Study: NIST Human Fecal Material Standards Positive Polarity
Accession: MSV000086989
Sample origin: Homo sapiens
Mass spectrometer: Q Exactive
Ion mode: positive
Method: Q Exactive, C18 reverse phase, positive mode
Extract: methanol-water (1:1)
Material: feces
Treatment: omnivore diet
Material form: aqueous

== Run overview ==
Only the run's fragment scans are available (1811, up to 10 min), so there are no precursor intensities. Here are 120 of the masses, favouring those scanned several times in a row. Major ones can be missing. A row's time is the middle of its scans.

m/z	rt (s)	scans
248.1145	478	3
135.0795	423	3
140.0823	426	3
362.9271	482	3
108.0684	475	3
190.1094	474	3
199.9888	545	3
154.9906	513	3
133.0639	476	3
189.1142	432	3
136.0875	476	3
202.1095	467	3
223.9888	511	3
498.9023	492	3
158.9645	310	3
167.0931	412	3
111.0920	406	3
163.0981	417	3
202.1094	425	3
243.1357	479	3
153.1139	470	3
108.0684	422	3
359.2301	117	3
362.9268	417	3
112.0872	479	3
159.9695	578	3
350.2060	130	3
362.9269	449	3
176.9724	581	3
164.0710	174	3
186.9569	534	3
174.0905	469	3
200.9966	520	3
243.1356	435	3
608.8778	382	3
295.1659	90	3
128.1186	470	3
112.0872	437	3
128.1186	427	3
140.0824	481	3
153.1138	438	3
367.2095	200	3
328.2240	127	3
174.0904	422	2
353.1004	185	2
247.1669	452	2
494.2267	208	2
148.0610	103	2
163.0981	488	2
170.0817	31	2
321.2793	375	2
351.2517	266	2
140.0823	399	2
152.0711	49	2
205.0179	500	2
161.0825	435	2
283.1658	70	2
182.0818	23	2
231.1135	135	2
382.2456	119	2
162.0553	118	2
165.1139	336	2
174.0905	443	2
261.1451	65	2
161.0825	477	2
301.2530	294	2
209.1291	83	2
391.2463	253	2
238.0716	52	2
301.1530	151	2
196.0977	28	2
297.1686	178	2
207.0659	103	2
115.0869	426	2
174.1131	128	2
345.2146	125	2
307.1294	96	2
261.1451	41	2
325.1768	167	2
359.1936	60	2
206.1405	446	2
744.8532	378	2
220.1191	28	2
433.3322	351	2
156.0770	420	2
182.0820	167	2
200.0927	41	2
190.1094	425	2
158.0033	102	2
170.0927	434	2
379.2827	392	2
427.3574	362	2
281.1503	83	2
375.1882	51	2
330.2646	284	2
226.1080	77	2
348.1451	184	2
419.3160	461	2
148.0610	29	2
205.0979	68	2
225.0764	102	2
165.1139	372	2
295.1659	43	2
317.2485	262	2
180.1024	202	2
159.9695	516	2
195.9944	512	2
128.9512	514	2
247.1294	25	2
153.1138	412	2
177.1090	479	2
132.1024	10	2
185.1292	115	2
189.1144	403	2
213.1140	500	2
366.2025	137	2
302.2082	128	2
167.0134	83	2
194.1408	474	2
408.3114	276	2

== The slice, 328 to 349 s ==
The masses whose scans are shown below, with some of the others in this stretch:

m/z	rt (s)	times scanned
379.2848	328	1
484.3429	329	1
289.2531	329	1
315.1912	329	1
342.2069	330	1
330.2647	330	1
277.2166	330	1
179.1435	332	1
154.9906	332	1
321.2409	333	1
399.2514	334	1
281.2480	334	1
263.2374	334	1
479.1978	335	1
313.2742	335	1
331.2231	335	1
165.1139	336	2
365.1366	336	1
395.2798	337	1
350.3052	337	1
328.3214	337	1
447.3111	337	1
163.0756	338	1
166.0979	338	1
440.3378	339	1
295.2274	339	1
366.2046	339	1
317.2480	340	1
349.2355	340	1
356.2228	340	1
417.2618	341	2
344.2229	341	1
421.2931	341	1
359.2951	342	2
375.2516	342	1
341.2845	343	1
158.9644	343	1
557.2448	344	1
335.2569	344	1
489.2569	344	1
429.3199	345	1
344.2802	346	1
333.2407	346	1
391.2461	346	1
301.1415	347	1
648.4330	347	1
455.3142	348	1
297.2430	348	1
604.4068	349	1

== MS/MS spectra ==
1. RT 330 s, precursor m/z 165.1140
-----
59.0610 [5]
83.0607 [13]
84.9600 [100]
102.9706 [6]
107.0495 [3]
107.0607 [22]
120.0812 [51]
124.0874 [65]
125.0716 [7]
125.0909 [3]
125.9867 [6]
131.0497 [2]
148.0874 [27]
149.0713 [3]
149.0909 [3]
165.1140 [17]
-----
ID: Composition C8H13N4+; not identified further.

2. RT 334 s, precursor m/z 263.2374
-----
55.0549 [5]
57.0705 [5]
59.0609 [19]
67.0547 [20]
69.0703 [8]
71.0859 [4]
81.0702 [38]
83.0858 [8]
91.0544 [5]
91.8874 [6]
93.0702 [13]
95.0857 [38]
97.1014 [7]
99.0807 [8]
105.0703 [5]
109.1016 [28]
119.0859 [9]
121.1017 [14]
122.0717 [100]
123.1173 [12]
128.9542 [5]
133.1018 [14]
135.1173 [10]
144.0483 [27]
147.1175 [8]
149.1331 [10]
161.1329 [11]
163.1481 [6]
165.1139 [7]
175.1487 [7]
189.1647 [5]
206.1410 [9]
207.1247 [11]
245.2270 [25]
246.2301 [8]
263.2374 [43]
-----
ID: Composition C18H31O+; not identified further. Estimated probability 1.00.
Peaks: m/z 55.0549 C4H7+ | m/z 57.0705 C4H9+ | m/z 67.0547 C5H7+ | m/z 69.0703 C5H9+ | m/z 71.0859 C5H11+ | m/z 81.0702 C6H9+ | m/z 83.0858 C6H11+ | m/z 91.0544 C7H7+ | m/z 93.0702 C7H9+ | m/z 95.0857 C7H11+ | m/z 97.1014 C7H13+ | m/z 99.0807 C6H11O+ | m/z 105.0703 C8H9+ | m/z 109.1016 C8H13+ | m/z 119.0859 C9H11+ | m/z 121.1017 C9H13+ | m/z 123.1173 C9H15+ | m/z 133.1018 C10H13+ | m/z 135.1173 C10H15+ | m/z 147.1175 C11H15+ | m/z 149.1331 C11H17+ | m/z 161.1329 C12H17+ | m/z 163.1481 C12H19+ | m/z 175.1487 C13H19+ (C5H12O lost) | m/z 189.1647 C14H21+ (C4H10O lost) | m/z 245.2270 C18H29+ (H2O lost) | m/z 263.2374 C18H31O+ precursor

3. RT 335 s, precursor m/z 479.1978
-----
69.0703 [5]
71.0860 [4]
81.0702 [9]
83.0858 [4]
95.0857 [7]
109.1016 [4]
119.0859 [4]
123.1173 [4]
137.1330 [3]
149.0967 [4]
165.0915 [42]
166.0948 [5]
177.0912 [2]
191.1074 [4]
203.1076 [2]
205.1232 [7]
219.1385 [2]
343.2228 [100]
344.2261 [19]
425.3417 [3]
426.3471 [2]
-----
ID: Low-mass fragments fit 95.0857 C7H11+, 81.0702 C6H9+, 69.0703 C5H9+. No confident formula. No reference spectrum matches.

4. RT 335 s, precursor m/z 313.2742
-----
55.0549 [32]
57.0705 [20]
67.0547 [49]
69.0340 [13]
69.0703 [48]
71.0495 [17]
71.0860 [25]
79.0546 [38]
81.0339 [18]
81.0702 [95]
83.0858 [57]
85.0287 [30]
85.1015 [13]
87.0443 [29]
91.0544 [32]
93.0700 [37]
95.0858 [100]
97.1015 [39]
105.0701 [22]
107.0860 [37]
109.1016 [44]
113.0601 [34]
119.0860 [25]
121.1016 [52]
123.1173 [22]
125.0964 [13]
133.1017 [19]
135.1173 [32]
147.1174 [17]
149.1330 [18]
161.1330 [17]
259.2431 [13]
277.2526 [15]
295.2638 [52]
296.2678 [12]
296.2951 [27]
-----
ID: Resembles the [M+H]+ spectrum of FA 18:2;O (m/z 297.2424); the precursor differs by +CH4. So [M+H]+ of C19H36O3. Treat the relationship as a lead only.
Peaks: m/z 55.0549 C4H7+ | m/z 57.0705 C4H9+ | m/z 67.0547 C5H7+ | m/z 69.0340 C4H5O+ | m/z 69.0703 C5H9+ | m/z 71.0495 C4H7O+ | m/z 71.0860 C5H11+ | m/z 79.0546 C6H7+ | m/z 81.0702 C6H9+ | m/z 83.0858 C6H11+ | m/z 85.1015 C6H13+ | m/z 91.0544 C7H7+ | m/z 93.0700 C7H9+ | m/z 95.0858 C7H11+ | m/z 97.1015 C7H13+ | m/z 105.0701 C8H9+ | m/z 107.0860 C8H11+ | m/z 109.1016 C8H13+ | m/z 119.0860 C9H11+ | m/z 121.1016 C9H13+ | m/z 123.1173 C9H15+ | m/z 125.0964 C8H13O+ | m/z 133.1017 C10H13+ | m/z 135.1173 C10H15+ | m/z 147.1174 C11H15+ | m/z 149.1330 C11H17+ | m/z 161.1330 C12H17+ | m/z 259.2431 C19H31+ (3 H2O lost) | m/z 277.2526 C19H33O+ (2 H2O lost) | m/z 295.2638 C19H35O2+ (H2O lost)

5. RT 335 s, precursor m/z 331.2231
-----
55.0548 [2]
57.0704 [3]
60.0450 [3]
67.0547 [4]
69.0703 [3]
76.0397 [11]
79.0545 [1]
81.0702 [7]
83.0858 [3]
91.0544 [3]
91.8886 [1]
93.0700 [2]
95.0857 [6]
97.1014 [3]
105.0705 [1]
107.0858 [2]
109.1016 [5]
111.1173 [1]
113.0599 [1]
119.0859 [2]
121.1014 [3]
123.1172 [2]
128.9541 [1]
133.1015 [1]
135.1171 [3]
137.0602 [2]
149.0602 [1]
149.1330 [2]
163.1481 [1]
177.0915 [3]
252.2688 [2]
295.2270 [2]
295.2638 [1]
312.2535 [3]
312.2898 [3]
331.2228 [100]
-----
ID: Ion formula probably C16H31N2O5+. The call may need more than this one scan. Estimated probability 0.70.
Peaks: m/z 55.0548 C4H7+ | m/z 57.0704 C4H9+ | m/z 60.0450 C2H6NO+ | m/z 67.0547 C5H7+ | m/z 69.0703 C5H9+ | m/z 76.0397 C2H6NO2+ | m/z 79.0545 C6H7+ | m/z 81.0702 C6H9+ | m/z 83.0858 C6H11+ | m/z 91.0544 C7H7+ | m/z 93.0700 C7H9+ | m/z 95.0857 C7H11+ | m/z 97.1014 C7H13+ | m/z 105.0705 C8H9+ | m/z 107.0858 C8H11+ | m/z 109.1016 C8H13+ | m/z 111.1173 C8H15+ | m/z 113.0599 C6H9O2+ | m/z 119.0859 C9H11+ | m/z 121.1014 C9H13+ | m/z 123.1172 C9H15+ | m/z 133.1015 C10H13+ | m/z 135.1171 C10H15+ | m/z 137.0602 C8H9O2+ | m/z 149.0602 C9H9O2+ | m/z 149.1330 C11H17+ | m/z 163.1481 C12H19+ | m/z 177.0915 C11H13O2+ | m/z 331.2228 C16H31N2O5+ precursor

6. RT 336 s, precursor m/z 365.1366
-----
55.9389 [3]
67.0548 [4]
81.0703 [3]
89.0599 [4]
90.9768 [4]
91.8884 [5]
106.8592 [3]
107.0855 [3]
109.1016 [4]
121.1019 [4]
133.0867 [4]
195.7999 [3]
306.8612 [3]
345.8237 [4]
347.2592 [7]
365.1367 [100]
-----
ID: Ion formula probably C20H22NaO5+. This ion alone may not settle the call.

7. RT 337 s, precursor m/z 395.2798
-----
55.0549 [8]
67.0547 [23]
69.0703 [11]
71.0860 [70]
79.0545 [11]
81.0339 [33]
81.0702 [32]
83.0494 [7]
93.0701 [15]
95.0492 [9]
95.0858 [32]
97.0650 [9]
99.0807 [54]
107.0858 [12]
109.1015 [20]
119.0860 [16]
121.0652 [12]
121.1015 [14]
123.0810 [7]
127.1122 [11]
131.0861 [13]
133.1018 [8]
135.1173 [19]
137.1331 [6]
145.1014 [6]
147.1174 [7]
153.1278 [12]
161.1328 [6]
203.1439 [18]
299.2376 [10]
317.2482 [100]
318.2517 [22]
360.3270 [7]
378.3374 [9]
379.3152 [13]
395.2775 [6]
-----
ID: C23H39O5+; most likely C23H38O5 as [M+H]+. No structure assigned. This ion alone may not settle the call. Estimated probability 0.90.
Peaks: m/z 55.0549 C4H7+ | m/z 67.0547 C5H7+ | m/z 69.0703 C5H9+ | m/z 71.0860 C5H11+ | m/z 79.0545 C6H7+ | m/z 81.0339 C5H5O+ | m/z 81.0702 C6H9+ | m/z 83.0494 C5H7O+ | m/z 93.0701 C7H9+ | m/z 95.0492 C6H7O+ | m/z 95.0858 C7H11+ | m/z 97.0650 C6H9O+ | m/z 99.0807 C6H11O+ | m/z 107.0858 C8H11+ | m/z 109.1015 C8H13+ | m/z 119.0860 C9H11+ | m/z 121.0652 C8H9O+ | m/z 121.1015 C9H13+ | m/z 123.0810 C8H11O+ | m/z 127.1122 C8H15O+ | m/z 131.0861 C10H11+ | m/z 133.1018 C10H13+ | m/z 135.1173 C10H15+ | m/z 137.1331 C10H17+ | m/z 145.1014 C11H13+ | m/z 147.1174 C11H15+ | m/z 153.1278 C10H17O+ | m/z 161.1328 C12H17+ | m/z 203.1439 C14H19O+ | m/z 299.2376 C21H31O+ | m/z 317.2482 C21H33O2+ (C2H6O3 lost) | m/z 395.2775 C23H39O5+ precursor

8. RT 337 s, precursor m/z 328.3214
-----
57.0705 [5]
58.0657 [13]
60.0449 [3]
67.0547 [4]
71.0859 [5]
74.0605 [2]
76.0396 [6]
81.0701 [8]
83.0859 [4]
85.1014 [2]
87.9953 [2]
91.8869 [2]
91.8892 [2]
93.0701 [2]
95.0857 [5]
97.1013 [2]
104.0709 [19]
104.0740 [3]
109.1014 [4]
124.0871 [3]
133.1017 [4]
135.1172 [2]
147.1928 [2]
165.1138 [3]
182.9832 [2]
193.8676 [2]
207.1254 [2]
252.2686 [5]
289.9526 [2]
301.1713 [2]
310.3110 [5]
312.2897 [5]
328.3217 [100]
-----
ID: Composition C20H42NO2+; not identified further. This scan alone may not settle the call. Estimated probability 0.96.
Peaks: m/z 57.0705 C4H9+ | m/z 58.0657 C3H8N+ | m/z 60.0449 C2H6NO+ | m/z 67.0547 C5H7+ | m/z 71.0859 C5H11+ | m/z 74.0605 C3H8NO+ | m/z 76.0396 C2H6NO2+ | m/z 81.0701 C6H9+ | m/z 83.0859 C6H11+ | m/z 85.1014 C6H13+ | m/z 93.0701 C7H9+ | m/z 95.0857 C7H11+ | m/z 97.1013 C7H13+ | m/z 104.0709 C4H10NO2+ | m/z 109.1014 C8H13+ | m/z 133.1017 C10H13+ | m/z 135.1172 C10H15+ | m/z 252.2686 C17H34N+ (C3H8O2 lost) | m/z 310.3110 C20H40NO+ (H2O lost) | m/z 312.2897 C19H38NO2+ (CH4 lost) | m/z 328.3217 C20H42NO2+ precursor

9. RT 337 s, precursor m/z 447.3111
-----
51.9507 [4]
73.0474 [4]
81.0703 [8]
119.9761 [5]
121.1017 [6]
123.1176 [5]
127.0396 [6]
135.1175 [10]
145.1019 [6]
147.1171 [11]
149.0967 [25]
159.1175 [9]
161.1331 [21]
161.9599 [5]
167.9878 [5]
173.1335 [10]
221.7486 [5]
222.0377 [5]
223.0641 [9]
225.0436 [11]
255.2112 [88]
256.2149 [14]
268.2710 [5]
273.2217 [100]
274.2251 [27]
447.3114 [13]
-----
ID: C27H43O5+; most likely C27H42O5 as [M+H]+. No structure assigned. Estimated probability 0.95.
Peaks: m/z 81.0703 C6H9+ | m/z 121.1017 C9H13+ | m/z 123.1176 C9H15+ | m/z 127.0396 C6H7O3+ | m/z 135.1175 C10H15+ | m/z 145.1019 C11H13+ | m/z 147.1171 C11H15+ | m/z 149.0967 C10H13O+ | m/z 159.1175 C12H15+ | m/z 161.1331 C12H17+ | m/z 173.1335 C13H17+ | m/z 255.2112 C19H27+ | m/z 273.2217 C19H29O+ | m/z 447.3114 C27H43O5+ precursor

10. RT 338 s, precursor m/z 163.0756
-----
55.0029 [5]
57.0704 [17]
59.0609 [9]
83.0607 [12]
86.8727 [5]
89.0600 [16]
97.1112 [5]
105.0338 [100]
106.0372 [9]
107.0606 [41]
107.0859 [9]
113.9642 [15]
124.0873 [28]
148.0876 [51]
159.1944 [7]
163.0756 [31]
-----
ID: Composition C10H11O2+; not identified further.

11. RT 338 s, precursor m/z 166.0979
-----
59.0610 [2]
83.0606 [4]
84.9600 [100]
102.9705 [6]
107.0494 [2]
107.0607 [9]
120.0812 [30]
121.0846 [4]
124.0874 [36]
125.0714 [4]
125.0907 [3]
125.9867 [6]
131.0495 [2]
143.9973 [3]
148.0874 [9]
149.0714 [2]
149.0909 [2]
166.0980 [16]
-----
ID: C8H12N3O+; most likely C8H11N3O as [M+H]+. No structure assigned. Much of the strong signal is not assigned to this ion.

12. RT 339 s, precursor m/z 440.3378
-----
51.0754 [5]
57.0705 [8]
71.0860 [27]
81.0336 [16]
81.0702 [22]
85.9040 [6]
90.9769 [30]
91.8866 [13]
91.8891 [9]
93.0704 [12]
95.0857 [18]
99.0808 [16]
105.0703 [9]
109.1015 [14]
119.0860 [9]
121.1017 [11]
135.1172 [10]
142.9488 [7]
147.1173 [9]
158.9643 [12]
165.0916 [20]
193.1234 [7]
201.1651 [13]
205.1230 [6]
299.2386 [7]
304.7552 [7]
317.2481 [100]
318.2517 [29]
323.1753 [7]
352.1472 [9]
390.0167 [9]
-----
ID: Low-mass fragments fit 165.0916 C10H13O2+, 147.1173 C11H15+, 135.1172 C10H15+, 121.1017 C9H13+, 119.0860 C9H11+, 109.1015 C8H13+, 105.0703 C8H9+, 99.0808 C6H11O+, 95.0857 C7H11+, 93.0704 C7H9+, 81.0702 C6H9+, 81.0336 C5H5O+, 71.0860 C5H11+, 57.0705 C4H9+. No confident formula. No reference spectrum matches.

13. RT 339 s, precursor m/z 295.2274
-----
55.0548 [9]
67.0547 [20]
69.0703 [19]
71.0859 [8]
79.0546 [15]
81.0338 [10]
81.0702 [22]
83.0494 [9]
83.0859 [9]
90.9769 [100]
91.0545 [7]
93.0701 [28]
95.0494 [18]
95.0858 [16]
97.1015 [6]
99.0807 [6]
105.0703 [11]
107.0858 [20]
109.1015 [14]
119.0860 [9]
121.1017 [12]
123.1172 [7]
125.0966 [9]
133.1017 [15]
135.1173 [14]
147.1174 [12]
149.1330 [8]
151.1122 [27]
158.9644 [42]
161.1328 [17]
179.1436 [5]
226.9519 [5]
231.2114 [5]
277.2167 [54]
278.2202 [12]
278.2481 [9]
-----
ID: C18H31O3+; most likely C18H30O3 as [M+H]+. No structure assigned. Estimated probability 0.82.
Peaks: m/z 55.0548 C4H7+ | m/z 67.0547 C5H7+ | m/z 69.0703 C5H9+ | m/z 71.0859 C5H11+ | m/z 79.0546 C6H7+ | m/z 81.0338 C5H5O+ | m/z 81.0702 C6H9+ | m/z 83.0494 C5H7O+ | m/z 83.0859 C6H11+ | m/z 91.0545 C7H7+ | m/z 93.0701 C7H9+ | m/z 95.0494 C6H7O+ | m/z 95.0858 C7H11+ | m/z 97.1015 C7H13+ | m/z 99.0807 C6H11O+ | m/z 105.0703 C8H9+ | m/z 107.0858 C8H11+ | m/z 109.1015 C8H13+ | m/z 119.0860 C9H11+ | m/z 121.1017 C9H13+ | m/z 123.1172 C9H15+ | m/z 125.0966 C8H13O+ | m/z 133.1017 C10H13+ | m/z 135.1173 C10H15+ | m/z 147.1174 C11H15+ | m/z 149.1330 C11H17+ | m/z 151.1122 C10H15O+ | m/z 161.1328 C12H17+ | m/z 179.1436 C12H19O+ | m/z 231.2114 C17H27+ (CH2O2 + H2O lost) | m/z 277.2167 C18H29O2+ (H2O lost)

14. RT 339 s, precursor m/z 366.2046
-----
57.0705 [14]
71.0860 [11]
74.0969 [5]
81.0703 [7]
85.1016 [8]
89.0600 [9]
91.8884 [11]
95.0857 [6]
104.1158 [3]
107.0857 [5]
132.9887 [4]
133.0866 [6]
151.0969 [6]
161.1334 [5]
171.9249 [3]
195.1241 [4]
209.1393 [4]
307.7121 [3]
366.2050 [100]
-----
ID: Ion formula probably C21H29NNaO3+. Estimated probability 0.55.
Peaks: m/z 57.0705 C4H9+ | m/z 71.0860 C5H11+ | m/z 74.0969 C4H12N+ | m/z 81.0703 C6H9+ | m/z 85.1016 C6H13+ | m/z 95.0857 C7H11+ | m/z 107.0857 C8H11+ | m/z 161.1334 C12H17+ | m/z 366.2050 C21H29NNaO3+ precursor

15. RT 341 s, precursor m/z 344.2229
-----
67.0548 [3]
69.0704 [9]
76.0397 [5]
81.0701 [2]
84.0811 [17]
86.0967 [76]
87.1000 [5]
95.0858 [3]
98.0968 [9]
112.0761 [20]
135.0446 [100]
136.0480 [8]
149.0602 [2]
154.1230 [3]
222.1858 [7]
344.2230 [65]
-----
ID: Neutral formula C21H29NO3 ([M+H]+); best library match Piperolein B, SMILES c1cc2c(cc1C=CCCCCCCC(=O)N1CCCCC1)OCO2. A positional isomer or stereoisomer could give the same spectrum.
Peaks: m/z 69.0704 C5H9+ | m/z 84.0811 C5H10N+ tetrahydropyridinium (piperidine type) | m/z 86.0967 C5H12N+ (piece *N1CCCCC1) | m/z 98.0968 C6H12N+ | m/z 112.0761 C6H10NO+ (piece *C(=O)N1CCCCC1) | m/z 135.0446 C8H7O2+ | m/z 149.0602 C9H9O2+ (piece *C=Cc1ccc2c(c1)OCO2) | m/z 154.1230 C9H16NO+ (piece *CCCC(=O)N1CCCCC1) | m/z 222.1858 C14H24NO+ (piece *C=CCCCCCCC(=O)N1CCCCC1) | m/z 344.2230 C21H30NO3+ precursor

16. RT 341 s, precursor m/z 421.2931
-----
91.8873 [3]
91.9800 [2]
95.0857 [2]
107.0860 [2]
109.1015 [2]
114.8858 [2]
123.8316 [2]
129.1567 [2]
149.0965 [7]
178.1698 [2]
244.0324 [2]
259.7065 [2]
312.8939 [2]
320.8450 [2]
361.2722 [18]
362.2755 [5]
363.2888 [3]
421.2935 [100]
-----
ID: C23H42NaO5+; most likely C23H42O5 as [M+Na]+. No structure assigned. Estimated probability 0.92.
Peaks: m/z 95.0857 C7H11+ | m/z 107.0860 C8H11+ | m/z 109.1015 C8H13+ | m/z 149.0965 C10H13O+ | m/z 361.2722 C21H38NaO3+ (C2H4O2 lost) | m/z 363.2888 C21H40NaO3+ (C2H2O2 lost) | m/z 421.2935 C23H42NaO5+ precursor

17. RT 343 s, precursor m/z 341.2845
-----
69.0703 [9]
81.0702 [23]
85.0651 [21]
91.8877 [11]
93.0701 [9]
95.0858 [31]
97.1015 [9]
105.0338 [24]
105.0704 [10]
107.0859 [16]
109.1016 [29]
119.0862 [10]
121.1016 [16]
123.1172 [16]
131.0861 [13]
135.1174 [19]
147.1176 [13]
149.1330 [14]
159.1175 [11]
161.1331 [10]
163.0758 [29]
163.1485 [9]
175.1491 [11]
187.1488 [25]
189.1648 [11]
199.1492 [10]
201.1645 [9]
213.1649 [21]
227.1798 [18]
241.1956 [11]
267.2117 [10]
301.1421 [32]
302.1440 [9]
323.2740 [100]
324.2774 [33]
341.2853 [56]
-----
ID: Composition C24H37O+; not identified further. Estimated probability 1.00.
Possible structures (probability): 4% CC(CCC=O)C1CCC2C3CCC4CC(O)CCC4(C)C3=CCC12C as [M+H-H2O]+ | 3% CC(=O)CCCC1CCC2C3CC=C4CC(O)CCC4(C)C3CCC12C as [M+H-H2O]+ | 3% Lithocholic acid, CC(CCC(=O)O)C1CCC2C3CCC4CC(O)CCC4(C)C3CCC12C as [M+H-2H2O]+ | 90% not listed
Peaks: m/z 69.0703 C5H9+ | m/z 81.0702 C6H9+ | m/z 85.0651 C5H9O+ | m/z 93.0701 C7H9+ | m/z 95.0858 C7H11+ | m/z 97.1015 C7H13+ | m/z 105.0338 C7H5O+ | m/z 105.0704 C8H9+ | m/z 107.0859 C8H11+ | m/z 109.1016 C8H13+ | m/z 119.0862 C9H11+ | m/z 121.1016 C9H13+ | m/z 123.1172 C9H15+ | m/z 131.0861 C10H11+ | m/z 135.1174 C10H15+ | m/z 147.1176 C11H15+ | m/z 149.1330 C11H17+ | m/z 159.1175 C12H15+ | m/z 161.1331 C12H17+ | m/z 163.1485 C12H19+ | m/z 175.1491 C13H19+ | m/z 187.1488 C14H19+ | m/z 189.1648 C14H21+ | m/z 199.1492 C15H19+ | m/z 201.1645 C15H21+ | m/z 213.1649 C16H21+ | m/z 227.1798 C17H23+ | m/z 241.1956 C18H25+ | m/z 267.2117 C20H27+ (C4H10O lost) | m/z 323.2740 C24H35+ (H2O lost) | m/z 341.2853 C24H37O+ precursor

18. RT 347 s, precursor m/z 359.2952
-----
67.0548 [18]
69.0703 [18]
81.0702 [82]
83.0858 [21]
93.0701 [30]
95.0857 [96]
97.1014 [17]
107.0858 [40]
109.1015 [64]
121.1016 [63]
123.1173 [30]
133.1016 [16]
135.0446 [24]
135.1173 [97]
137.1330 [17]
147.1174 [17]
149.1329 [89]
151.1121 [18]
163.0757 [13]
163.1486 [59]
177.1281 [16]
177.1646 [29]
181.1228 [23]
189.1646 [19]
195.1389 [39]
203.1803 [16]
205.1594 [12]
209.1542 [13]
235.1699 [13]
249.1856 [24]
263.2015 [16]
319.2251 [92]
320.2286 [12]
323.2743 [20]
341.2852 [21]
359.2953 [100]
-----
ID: C24H40O3, seen as [M+H-H2O]+. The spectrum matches Lithocholic acid, C1CC2C3CCC4CC(O)CCC4(C)C3CCC2(C)C1C(C)CCC(=O)O (MSI level 2).
Peaks: m/z 67.0548 C5H7+ | m/z 69.0703 C5H9+ | m/z 81.0702 C6H9+ | m/z 83.0858 C6H11+ | m/z 93.0701 C7H9+ | m/z 95.0857 C7H11+ | m/z 97.1014 C7H13+ | m/z 107.0858 C8H11+ | m/z 109.1015 C8H13+ | m/z 121.1016 C9H13+ | m/z 123.1173 C9H15+ | m/z 133.1016 C10H13+ | m/z 135.1173 C10H15+ | m/z 137.1330 C10H17+ | m/z 147.1174 C11H15+ | m/z 149.1329 C11H17+ | m/z 163.1486 C12H19+ | m/z 177.1281 C12H17O+ | m/z 177.1646 C13H21+ | m/z 181.1228 C11H17O2+ | m/z 189.1646 C14H21+ | m/z 195.1389 C12H19O2+ | m/z 203.1803 C15H23+ | m/z 209.1542 C13H21O2+ | m/z 235.1699 C15H23O2+ | m/z 249.1856 C16H25O2+ | m/z 263.2015 C17H27O2+ (C7H12 lost) | m/z 323.2743 C24H35+ (2 H2O lost) | m/z 341.2852 C24H37O+ (H2O lost) | m/z 359.2953 C24H39O2+ precursor

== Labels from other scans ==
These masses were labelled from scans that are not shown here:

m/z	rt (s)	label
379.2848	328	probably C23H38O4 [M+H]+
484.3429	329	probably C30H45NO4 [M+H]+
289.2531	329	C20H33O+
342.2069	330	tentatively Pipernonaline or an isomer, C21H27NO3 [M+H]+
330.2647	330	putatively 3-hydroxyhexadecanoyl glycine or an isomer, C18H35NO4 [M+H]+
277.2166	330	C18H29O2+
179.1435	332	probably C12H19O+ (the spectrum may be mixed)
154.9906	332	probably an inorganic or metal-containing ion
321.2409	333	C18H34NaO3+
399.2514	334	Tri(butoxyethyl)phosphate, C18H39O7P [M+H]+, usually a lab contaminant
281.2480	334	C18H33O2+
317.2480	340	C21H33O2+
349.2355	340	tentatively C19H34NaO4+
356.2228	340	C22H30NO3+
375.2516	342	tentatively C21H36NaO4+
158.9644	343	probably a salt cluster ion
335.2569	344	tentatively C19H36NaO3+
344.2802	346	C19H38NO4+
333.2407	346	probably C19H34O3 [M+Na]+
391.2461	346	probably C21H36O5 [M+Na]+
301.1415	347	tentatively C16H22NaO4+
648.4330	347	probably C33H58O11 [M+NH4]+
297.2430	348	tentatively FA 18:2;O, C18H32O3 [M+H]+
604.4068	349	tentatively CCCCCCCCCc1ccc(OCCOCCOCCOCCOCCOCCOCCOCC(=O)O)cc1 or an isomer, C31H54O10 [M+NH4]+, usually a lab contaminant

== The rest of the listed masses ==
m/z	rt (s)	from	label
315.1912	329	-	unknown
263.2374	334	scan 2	C18H31O+
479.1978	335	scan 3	unknown
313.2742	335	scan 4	probably C19H36O3 [M+H]+
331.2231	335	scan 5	tentatively C16H31N2O5+
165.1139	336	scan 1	probably C8H13N4+
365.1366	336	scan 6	tentatively C20H22NaO5+
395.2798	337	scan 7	probably C23H38O5 [M+H]+
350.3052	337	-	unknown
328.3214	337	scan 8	probably C20H42NO2+
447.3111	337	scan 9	probably C27H42O5 [M+H]+
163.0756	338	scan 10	probably C10H11O2+
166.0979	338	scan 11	probably C8H11N3O [M+H]+ (the spectrum may be mixed)
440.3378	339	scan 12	unknown
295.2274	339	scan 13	probably C18H30O3 [M+H]+
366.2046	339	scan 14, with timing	probably [M+Na]+ of the molecule that gives 344.2229 (putatively Piperolein B)
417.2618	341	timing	probably [M+Na]+ of the molecule that gives 395.2798 (C23H38O5)
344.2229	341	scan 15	putatively Piperolein B, C21H29NO3 [M+H]+
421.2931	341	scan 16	probably C23H42O5 [M+Na]+
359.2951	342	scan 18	putatively Lithocholic acid, C24H40O3 [M+H-H2O]+
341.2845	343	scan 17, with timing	probably [M+H-2H2O]+ of the molecule that gives 359.2951 (putatively Lithocholic acid)
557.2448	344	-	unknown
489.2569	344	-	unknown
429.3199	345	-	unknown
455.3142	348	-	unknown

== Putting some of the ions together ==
- At 337 s, 2 masses probably come from one molecule, C23H38O5: 395.2798 [M+H]+ and 417.2618 [M+Na]+.
- At 341 s, 2 masses probably come from one molecule, putatively Piperolein B (C21H29NO3): 344.2229 [M+H]+ and 366.2046 [M+Na]+.
- At 342 s, 2 masses probably come from one molecule, putatively Lithocholic acid (C24H40O3): 359.2951 [M+H-H2O]+ and 341.2845 [M+H-2H2O]+.